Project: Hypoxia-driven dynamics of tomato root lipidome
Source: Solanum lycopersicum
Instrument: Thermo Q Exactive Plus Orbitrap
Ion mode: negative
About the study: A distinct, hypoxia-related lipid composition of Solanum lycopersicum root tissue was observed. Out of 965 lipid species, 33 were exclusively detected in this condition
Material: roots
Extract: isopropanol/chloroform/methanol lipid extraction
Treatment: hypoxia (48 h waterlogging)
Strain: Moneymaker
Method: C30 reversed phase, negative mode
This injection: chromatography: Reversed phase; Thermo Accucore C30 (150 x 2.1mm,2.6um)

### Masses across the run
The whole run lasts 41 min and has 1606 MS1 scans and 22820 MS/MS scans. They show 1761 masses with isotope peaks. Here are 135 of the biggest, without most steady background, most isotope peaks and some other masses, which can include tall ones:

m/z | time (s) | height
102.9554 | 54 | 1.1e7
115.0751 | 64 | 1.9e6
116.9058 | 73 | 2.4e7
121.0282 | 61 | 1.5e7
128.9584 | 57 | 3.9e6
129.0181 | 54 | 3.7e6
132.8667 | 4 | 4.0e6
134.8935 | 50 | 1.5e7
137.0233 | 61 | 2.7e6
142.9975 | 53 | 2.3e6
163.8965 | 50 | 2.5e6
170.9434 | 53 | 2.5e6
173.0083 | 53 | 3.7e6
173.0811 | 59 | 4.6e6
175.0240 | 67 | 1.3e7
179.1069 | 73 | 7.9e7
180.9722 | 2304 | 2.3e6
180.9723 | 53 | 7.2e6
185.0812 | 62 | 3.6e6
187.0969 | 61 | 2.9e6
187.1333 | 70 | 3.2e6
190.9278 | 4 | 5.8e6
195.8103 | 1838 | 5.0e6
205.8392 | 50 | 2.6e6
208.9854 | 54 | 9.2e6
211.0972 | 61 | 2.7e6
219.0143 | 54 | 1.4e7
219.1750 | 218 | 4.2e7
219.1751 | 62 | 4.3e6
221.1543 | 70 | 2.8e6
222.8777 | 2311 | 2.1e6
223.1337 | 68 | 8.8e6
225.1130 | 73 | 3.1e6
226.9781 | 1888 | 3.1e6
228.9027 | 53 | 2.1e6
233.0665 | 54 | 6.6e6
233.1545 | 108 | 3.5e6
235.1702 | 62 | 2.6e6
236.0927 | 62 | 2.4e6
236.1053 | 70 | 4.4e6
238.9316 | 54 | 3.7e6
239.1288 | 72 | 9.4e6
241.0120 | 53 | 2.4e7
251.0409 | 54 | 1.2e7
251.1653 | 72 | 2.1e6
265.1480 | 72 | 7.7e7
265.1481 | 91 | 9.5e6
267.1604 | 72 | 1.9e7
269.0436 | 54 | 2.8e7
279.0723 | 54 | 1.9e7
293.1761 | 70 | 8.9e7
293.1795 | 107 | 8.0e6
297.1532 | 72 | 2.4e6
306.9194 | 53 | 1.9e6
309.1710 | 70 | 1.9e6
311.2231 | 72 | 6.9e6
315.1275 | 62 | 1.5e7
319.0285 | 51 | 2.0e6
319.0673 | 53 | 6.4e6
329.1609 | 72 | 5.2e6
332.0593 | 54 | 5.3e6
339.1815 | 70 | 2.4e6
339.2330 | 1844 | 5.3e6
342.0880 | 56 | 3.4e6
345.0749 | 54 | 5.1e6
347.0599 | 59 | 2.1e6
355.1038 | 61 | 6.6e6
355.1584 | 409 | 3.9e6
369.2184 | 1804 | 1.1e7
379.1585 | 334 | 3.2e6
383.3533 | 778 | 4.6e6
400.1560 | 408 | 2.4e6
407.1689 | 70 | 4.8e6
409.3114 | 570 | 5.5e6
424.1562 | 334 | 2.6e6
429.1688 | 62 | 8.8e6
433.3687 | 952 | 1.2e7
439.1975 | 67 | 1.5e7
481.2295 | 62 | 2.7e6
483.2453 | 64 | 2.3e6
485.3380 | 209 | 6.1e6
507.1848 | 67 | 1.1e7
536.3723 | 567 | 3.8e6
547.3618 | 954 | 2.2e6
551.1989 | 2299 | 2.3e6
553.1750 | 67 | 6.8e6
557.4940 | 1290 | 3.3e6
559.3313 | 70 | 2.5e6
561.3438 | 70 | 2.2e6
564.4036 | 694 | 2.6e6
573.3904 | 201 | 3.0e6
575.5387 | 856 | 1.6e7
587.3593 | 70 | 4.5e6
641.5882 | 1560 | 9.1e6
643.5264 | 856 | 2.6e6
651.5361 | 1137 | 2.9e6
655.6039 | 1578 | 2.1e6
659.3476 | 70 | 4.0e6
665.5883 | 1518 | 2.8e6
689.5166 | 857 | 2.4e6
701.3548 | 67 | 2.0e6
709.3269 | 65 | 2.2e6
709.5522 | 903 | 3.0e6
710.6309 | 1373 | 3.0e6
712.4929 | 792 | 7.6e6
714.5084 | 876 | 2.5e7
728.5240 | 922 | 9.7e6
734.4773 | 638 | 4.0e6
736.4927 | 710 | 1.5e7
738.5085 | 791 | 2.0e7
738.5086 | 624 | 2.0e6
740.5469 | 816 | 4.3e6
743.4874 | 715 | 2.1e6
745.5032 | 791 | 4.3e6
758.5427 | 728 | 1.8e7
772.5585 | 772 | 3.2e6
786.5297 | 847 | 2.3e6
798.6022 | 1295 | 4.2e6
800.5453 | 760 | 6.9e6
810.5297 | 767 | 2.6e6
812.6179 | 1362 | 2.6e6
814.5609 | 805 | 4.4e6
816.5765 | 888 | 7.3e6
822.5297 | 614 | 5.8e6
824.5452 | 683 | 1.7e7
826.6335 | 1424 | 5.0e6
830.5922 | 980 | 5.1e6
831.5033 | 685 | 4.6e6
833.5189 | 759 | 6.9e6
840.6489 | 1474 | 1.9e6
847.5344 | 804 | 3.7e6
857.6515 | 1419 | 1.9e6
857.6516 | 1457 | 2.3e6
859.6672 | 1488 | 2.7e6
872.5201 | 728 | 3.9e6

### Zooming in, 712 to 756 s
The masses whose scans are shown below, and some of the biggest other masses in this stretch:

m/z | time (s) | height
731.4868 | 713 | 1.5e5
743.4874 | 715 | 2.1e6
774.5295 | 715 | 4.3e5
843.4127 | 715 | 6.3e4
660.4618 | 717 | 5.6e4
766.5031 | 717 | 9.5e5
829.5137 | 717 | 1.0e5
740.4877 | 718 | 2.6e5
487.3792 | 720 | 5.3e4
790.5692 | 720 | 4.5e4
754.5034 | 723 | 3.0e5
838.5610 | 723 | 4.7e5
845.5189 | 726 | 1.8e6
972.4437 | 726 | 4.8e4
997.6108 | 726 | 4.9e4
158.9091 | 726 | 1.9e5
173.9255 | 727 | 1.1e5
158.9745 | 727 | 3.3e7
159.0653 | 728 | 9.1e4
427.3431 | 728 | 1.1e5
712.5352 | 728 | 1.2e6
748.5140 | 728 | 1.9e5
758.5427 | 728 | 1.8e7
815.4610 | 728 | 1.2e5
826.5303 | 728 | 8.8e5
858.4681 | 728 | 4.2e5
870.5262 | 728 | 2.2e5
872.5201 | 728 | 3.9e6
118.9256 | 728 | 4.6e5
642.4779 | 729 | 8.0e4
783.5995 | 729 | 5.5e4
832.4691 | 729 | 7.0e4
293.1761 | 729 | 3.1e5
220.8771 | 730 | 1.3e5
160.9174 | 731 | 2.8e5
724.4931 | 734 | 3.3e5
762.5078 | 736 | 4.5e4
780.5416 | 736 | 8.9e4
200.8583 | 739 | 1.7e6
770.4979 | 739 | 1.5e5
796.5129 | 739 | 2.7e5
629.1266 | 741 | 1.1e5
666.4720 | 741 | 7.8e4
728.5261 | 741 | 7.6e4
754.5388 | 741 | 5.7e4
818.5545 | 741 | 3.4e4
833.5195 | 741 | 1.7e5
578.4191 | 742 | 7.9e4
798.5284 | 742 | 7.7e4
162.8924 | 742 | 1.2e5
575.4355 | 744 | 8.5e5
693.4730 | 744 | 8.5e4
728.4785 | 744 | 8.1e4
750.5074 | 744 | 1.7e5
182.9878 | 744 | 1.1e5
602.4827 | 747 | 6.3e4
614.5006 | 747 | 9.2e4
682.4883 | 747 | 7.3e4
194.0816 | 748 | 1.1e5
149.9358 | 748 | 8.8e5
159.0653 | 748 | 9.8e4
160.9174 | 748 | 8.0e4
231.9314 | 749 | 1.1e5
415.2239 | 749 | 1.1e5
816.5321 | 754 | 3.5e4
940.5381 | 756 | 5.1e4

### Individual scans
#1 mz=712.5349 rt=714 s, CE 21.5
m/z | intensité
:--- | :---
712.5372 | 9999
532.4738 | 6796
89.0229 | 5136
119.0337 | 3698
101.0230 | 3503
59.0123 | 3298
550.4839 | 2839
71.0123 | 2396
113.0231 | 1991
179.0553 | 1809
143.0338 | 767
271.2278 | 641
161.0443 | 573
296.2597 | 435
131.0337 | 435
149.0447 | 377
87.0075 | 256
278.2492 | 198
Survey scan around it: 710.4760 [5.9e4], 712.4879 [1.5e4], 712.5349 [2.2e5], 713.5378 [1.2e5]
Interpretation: The ion is C40H74NO9-.

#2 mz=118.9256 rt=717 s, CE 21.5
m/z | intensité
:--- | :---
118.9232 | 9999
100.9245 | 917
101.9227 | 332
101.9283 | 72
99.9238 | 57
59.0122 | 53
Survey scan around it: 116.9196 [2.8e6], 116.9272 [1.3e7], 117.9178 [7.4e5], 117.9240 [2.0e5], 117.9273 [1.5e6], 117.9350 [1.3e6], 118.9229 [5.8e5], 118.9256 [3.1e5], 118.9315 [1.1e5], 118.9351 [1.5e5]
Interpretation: Reads as inorganic or metal-containing ion. The spectrum may be mixed.

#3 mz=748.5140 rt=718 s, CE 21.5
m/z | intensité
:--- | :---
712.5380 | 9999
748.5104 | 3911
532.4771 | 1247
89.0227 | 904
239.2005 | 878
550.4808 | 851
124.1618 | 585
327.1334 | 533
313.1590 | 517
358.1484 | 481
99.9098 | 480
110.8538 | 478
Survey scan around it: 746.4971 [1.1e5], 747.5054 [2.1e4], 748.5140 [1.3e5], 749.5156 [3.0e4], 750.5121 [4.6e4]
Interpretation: Comes out with scan 1, and together they fit one molecule, C40H75NO9, as [M-H]- there and [M+Cl]- here. Likely the lipid HexCer 34:2;O3 (C40H75NO9, [M+Cl]-).
Fragment ions: 313.1590 C23H21O-; 532.4771 C36H65Cl-•; 712.5380 C40H74NO9- (loss of HCl); 748.5104 C40H75ClNO9- (precursor)

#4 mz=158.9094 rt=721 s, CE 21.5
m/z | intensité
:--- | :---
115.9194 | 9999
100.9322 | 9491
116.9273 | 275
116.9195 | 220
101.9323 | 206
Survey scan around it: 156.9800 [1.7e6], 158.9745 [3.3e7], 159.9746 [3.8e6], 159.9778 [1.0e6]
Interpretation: Reads as inorganic or metal-containing ion. The spectrum may be mixed.

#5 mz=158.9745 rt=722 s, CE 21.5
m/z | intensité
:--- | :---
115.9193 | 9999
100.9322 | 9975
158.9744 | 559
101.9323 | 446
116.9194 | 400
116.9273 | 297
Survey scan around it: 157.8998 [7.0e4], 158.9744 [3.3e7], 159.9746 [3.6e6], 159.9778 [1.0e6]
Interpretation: Reads as inorganic or metal-containing ion.

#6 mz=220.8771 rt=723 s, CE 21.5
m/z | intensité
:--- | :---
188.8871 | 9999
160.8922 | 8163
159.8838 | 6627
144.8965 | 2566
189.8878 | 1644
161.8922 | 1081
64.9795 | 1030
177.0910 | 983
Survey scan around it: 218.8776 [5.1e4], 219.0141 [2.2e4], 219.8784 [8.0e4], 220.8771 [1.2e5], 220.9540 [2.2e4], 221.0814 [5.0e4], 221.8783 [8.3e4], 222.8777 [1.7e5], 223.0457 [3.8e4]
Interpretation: Reads as inorganic or metal-containing ion.

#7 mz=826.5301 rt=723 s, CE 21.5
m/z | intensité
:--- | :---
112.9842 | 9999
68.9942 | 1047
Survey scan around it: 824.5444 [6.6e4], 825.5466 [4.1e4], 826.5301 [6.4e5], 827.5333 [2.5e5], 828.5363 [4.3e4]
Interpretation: Elutes with scan 3, and together they fit one molecule, C40H75NO9, as [M+Cl]- there and [M+CF3COO]- here. The ion is then C42H75F3NO11-.

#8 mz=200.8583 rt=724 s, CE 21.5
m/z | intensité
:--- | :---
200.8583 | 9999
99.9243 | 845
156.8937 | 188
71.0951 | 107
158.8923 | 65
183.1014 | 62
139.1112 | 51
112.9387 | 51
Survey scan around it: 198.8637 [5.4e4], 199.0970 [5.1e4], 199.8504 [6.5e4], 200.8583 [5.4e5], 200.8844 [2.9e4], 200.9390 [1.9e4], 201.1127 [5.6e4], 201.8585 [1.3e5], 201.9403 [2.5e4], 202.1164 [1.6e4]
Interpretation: Reads as inorganic or metal-containing ion.

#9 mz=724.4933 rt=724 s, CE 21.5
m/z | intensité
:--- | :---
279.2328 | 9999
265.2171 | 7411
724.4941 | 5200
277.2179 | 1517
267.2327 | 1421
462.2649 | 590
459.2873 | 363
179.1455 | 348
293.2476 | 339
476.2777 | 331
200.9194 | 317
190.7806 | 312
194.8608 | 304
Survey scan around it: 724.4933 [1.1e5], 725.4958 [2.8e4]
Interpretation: C40H71NO8P-; most likely C40H72NO8P as [M-H]-. No structure assigned. Likely class: Glycerophospholipids.
Fragment ions: 265.2171 C17H29O2-; 267.2327 C17H31O2-; 277.2179 C18H29O2-; 279.2328 C18H31O2-; 724.4941 C40H71NO8P- (precursor)

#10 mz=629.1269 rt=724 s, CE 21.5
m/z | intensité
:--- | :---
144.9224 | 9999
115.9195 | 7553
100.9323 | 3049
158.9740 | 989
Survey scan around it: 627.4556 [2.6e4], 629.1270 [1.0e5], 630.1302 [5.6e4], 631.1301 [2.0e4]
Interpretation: Reads as inorganic or metal-containing ion. This scan alone may not settle the call.

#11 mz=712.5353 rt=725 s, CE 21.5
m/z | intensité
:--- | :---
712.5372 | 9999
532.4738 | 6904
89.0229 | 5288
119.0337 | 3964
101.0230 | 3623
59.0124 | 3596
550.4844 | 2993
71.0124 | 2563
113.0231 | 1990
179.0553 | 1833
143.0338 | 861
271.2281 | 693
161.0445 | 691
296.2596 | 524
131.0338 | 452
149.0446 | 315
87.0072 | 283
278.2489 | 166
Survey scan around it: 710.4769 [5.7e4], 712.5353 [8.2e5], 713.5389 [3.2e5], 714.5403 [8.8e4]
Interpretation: Comes out with scan 3, and together they fit one molecule, C40H75NO9, as [M+Cl]- there and [M-H]- here. The ion is then C40H74NO9-.

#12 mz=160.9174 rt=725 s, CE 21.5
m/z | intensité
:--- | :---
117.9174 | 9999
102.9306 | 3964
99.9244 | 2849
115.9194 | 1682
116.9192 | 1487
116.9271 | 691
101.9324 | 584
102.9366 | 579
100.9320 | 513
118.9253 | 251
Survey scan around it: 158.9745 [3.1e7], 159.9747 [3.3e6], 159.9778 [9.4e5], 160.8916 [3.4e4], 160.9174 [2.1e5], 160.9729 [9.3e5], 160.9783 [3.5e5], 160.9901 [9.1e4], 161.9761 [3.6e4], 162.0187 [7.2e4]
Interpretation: Reads as inorganic or metal-containing ion. The spectrum may be mixed.

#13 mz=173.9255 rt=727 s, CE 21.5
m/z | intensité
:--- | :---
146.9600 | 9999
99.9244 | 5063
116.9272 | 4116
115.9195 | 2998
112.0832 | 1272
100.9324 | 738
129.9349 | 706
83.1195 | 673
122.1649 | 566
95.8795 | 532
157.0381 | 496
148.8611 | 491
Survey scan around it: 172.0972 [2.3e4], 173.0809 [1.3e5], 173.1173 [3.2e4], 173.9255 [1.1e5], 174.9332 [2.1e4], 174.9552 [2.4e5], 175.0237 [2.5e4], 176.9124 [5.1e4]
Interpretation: Reads as inorganic or metal-containing ion.

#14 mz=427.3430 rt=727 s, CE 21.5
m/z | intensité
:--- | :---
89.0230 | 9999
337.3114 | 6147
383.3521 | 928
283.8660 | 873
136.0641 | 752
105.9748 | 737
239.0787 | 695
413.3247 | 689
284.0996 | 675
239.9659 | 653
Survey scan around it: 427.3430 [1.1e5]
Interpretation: Tentative composition C25H47O5-.

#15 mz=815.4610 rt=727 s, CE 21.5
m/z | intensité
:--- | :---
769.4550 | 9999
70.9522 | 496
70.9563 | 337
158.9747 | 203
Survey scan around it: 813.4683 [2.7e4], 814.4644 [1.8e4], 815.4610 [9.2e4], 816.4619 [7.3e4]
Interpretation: Tentative composition C45H67O13-. This scan alone may not settle the call.
Fragment ions: 769.4550 C44H65O11- (loss of CH2O2)

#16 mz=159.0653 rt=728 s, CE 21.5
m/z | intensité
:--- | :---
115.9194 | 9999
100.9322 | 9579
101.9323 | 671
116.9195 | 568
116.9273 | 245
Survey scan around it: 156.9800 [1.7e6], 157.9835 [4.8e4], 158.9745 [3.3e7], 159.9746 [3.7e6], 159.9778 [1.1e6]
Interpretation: Reads as inorganic or metal-containing ion. The spectrum may be mixed.

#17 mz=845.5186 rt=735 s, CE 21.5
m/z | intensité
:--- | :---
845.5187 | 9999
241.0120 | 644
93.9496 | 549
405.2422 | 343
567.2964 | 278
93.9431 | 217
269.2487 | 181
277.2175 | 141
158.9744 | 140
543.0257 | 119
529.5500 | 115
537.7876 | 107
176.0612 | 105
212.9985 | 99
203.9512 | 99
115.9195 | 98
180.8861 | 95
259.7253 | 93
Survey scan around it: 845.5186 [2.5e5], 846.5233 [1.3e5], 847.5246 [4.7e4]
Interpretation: Lipid: PI 17:0_18:3 (C44H79O13P, [M-H]-).
Fragment ions: 241.0120 C6H10O8P-; 269.2487 C17H33O2-; 277.2175 C18H29O2-; 405.2422 C20H38O6P-; 845.5187 C44H78O13P- (precursor)

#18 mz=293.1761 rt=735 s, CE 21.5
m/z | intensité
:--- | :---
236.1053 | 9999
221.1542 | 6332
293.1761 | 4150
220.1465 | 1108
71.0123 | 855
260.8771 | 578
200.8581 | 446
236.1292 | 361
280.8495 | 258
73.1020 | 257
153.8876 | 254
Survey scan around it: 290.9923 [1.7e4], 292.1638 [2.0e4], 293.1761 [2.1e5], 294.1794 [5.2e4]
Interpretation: The ion is C17H25O4-.
Fragment ions: 220.1465 C14H20O2-•; 221.1542 C14H21O2- (loss of C3H4O2); 236.1053 C13H16O4-•; 293.1761 C17H25O4- (precursor)

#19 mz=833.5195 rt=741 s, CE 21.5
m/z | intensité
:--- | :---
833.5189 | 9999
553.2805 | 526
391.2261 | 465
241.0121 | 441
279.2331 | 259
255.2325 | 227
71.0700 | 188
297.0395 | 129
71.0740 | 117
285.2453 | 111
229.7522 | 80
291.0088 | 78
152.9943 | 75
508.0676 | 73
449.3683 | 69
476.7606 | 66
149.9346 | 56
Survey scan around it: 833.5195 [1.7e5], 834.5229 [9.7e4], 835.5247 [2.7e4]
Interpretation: Fragments are those of a phosphatidylinositol. Mass fits PI 16:0_18:2, C43H79O13P, as [M-H]-.
Fragment ions: 241.0121 C6H10O8P-; 255.2325 C16H31O2-; 279.2331 C18H31O2-; 297.0395 C16H9O6-; 391.2261 C19H36O6P-; 833.5189 C43H78O13P- (precursor)

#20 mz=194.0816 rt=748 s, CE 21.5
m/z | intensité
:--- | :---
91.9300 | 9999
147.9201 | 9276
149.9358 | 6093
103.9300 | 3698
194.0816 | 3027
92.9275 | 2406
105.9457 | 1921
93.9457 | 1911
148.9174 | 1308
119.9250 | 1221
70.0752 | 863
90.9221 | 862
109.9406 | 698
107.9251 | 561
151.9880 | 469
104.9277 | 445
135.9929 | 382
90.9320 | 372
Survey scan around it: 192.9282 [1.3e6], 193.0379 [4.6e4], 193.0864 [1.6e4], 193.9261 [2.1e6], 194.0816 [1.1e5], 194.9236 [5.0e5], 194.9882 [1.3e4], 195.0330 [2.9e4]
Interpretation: Reads as inorganic or metal-containing ion. The spectrum may be mixed.

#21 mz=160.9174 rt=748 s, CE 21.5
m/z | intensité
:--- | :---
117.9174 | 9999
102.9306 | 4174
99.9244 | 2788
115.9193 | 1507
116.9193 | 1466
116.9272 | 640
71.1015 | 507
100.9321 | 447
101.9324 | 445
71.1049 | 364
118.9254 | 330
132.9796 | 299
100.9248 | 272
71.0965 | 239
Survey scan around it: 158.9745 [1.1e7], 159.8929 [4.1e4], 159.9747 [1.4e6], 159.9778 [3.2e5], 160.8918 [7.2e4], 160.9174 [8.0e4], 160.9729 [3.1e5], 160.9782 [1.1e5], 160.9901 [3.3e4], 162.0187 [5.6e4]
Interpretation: Reads as inorganic or metal-containing ion. The spectrum may be mixed.

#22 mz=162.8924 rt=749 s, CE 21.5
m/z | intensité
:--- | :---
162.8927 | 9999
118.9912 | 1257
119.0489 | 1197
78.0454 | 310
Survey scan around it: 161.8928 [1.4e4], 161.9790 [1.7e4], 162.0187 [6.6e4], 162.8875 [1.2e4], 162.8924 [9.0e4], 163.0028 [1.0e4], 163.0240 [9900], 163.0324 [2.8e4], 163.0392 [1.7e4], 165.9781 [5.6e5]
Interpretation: Reads as inorganic or metal-containing ion. This scan alone may not settle the call.

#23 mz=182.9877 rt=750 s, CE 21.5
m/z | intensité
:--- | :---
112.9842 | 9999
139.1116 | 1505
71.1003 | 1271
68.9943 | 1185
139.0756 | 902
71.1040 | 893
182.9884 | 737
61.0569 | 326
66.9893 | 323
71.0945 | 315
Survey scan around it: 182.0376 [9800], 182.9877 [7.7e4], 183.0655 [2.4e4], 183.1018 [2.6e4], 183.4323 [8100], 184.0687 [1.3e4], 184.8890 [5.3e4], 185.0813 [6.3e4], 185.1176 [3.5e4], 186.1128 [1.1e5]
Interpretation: Reads as inorganic or metal-containing ion.

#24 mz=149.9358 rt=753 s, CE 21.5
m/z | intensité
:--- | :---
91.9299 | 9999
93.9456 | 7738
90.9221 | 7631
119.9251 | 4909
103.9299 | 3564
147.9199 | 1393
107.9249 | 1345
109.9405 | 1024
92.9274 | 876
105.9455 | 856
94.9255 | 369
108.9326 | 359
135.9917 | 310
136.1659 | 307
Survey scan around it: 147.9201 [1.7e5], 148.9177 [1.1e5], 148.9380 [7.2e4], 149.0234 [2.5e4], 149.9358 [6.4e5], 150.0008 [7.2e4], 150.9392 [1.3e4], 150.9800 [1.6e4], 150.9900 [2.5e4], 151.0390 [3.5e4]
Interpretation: Reads as inorganic or metal-containing ion.

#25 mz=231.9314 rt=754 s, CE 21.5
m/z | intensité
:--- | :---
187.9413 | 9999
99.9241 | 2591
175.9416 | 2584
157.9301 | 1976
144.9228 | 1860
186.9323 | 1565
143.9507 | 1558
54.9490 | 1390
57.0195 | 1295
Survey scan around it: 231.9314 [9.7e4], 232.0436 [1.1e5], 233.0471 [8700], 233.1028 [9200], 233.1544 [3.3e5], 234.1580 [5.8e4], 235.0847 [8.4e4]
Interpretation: Reads as inorganic or metal-containing ion. The spectrum may be mixed.

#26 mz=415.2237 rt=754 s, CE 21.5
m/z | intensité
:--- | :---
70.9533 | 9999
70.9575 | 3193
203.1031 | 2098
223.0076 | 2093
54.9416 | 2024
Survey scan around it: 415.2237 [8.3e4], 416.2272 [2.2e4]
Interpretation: Tentative composition C23H31N2O5-. This ion alone may not settle the call. Some main peaks are unassigned, so the spectrum may be mixed.

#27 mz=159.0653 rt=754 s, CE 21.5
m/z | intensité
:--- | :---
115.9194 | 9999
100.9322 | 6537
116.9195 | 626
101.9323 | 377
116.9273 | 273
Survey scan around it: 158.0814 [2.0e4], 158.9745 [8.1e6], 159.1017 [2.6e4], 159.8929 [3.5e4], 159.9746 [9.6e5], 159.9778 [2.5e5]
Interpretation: Reads as inorganic or metal-containing ion. The spectrum may be mixed.

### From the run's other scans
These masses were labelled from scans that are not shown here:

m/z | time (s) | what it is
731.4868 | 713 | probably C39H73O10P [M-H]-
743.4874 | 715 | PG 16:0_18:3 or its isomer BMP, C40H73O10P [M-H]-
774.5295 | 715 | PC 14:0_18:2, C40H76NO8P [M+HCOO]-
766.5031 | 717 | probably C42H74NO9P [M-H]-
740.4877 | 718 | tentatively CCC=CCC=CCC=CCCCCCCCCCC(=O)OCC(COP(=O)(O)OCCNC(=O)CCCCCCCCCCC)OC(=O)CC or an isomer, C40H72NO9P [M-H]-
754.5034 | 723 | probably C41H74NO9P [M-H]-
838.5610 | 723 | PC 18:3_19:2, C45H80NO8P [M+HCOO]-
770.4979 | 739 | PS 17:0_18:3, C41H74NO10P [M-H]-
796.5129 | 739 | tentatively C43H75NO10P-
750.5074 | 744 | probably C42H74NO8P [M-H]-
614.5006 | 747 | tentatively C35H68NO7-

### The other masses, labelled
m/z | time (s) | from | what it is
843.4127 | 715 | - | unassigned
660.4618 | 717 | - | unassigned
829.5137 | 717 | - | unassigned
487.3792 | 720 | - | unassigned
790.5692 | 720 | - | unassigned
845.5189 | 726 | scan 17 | PI 17:0_18:3, C44H79O13P [M-H]-
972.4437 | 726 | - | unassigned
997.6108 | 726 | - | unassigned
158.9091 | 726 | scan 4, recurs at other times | probably an inorganic or metal-containing ion (perhaps background, or a peak's tail)
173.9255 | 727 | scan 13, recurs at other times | probably an inorganic or metal-containing ion (perhaps background, or a peak's tail)
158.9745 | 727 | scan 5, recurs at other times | probably an inorganic or metal-containing ion (perhaps background, or a peak's tail)
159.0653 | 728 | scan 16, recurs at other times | probably an inorganic or metal-containing ion (perhaps background, or a peak's tail)
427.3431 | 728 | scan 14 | tentatively C25H47O5-
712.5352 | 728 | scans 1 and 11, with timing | probably [M-H]- of the molecule that gives 748.5140 (likely HexCer 34:2;O3)
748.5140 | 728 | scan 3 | likely HexCer 34:2;O3, C40H75NO9 [M+Cl]-
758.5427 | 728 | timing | probably [M+HCOO]- of the molecule that gives 748.5140 (likely HexCer 34:2;O3)
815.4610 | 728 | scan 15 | tentatively C45H67O13-
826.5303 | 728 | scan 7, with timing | probably [M+CF3COO]- of the molecule that gives 748.5140 (likely HexCer 34:2;O3)
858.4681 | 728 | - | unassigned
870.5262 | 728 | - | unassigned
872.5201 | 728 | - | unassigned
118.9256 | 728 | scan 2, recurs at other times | probably an inorganic or metal-containing ion (perhaps background, or a peak's tail)
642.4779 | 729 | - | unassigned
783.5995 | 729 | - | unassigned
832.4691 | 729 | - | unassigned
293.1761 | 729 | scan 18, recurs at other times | C17H25O4- (perhaps background, or a peak's tail)
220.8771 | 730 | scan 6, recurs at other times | probably an inorganic or metal-containing ion (perhaps background, or a peak's tail)
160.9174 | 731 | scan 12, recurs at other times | probably an inorganic or metal-containing ion (perhaps background, or a peak's tail)
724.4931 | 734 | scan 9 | probably C40H72NO8P [M-H]-
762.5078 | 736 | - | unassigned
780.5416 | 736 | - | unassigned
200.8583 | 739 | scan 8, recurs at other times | probably an inorganic or metal-containing ion (perhaps background, or a peak's tail)
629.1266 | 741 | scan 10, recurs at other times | probably an inorganic or metal-containing ion (perhaps background, or a peak's tail)
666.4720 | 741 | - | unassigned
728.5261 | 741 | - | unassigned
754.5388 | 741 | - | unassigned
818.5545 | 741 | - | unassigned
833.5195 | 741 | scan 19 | PI 16:0_18:2, C43H79O13P [M-H]-
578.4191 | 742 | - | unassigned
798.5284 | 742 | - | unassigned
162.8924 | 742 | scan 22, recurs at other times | probably an inorganic or metal-containing ion (perhaps background, or a peak's tail)
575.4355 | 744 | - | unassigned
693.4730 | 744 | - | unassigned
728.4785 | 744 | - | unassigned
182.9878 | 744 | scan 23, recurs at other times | probably an inorganic or metal-containing ion (perhaps background, or a peak's tail)
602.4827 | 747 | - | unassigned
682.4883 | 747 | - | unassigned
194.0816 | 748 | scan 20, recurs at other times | probably an inorganic or metal-containing ion (perhaps background, or a peak's tail)
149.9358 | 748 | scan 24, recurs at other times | probably an inorganic or metal-containing ion (perhaps background, or a peak's tail)
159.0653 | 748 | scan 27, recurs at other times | probably an inorganic or metal-containing ion (perhaps background, or a peak's tail)
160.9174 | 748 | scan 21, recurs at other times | probably an inorganic or metal-containing ion (perhaps background, or a peak's tail)
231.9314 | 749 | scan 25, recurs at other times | probably an inorganic or metal-containing ion (perhaps background, or a peak's tail)
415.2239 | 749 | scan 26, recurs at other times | tentatively C23H31N2O5- (the spectrum may be mixed) (perhaps background, or a peak's tail)
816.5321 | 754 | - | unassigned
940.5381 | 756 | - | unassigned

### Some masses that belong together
- At 728 s, 4 masses probably come from one molecule, likely HexCer 34:2;O3 (C40H75NO9): 748.5140 [M+Cl]-, 712.5352 [M-H]-, 758.5427 [M+HCOO]- and 826.5303 [M+CF3COO]-.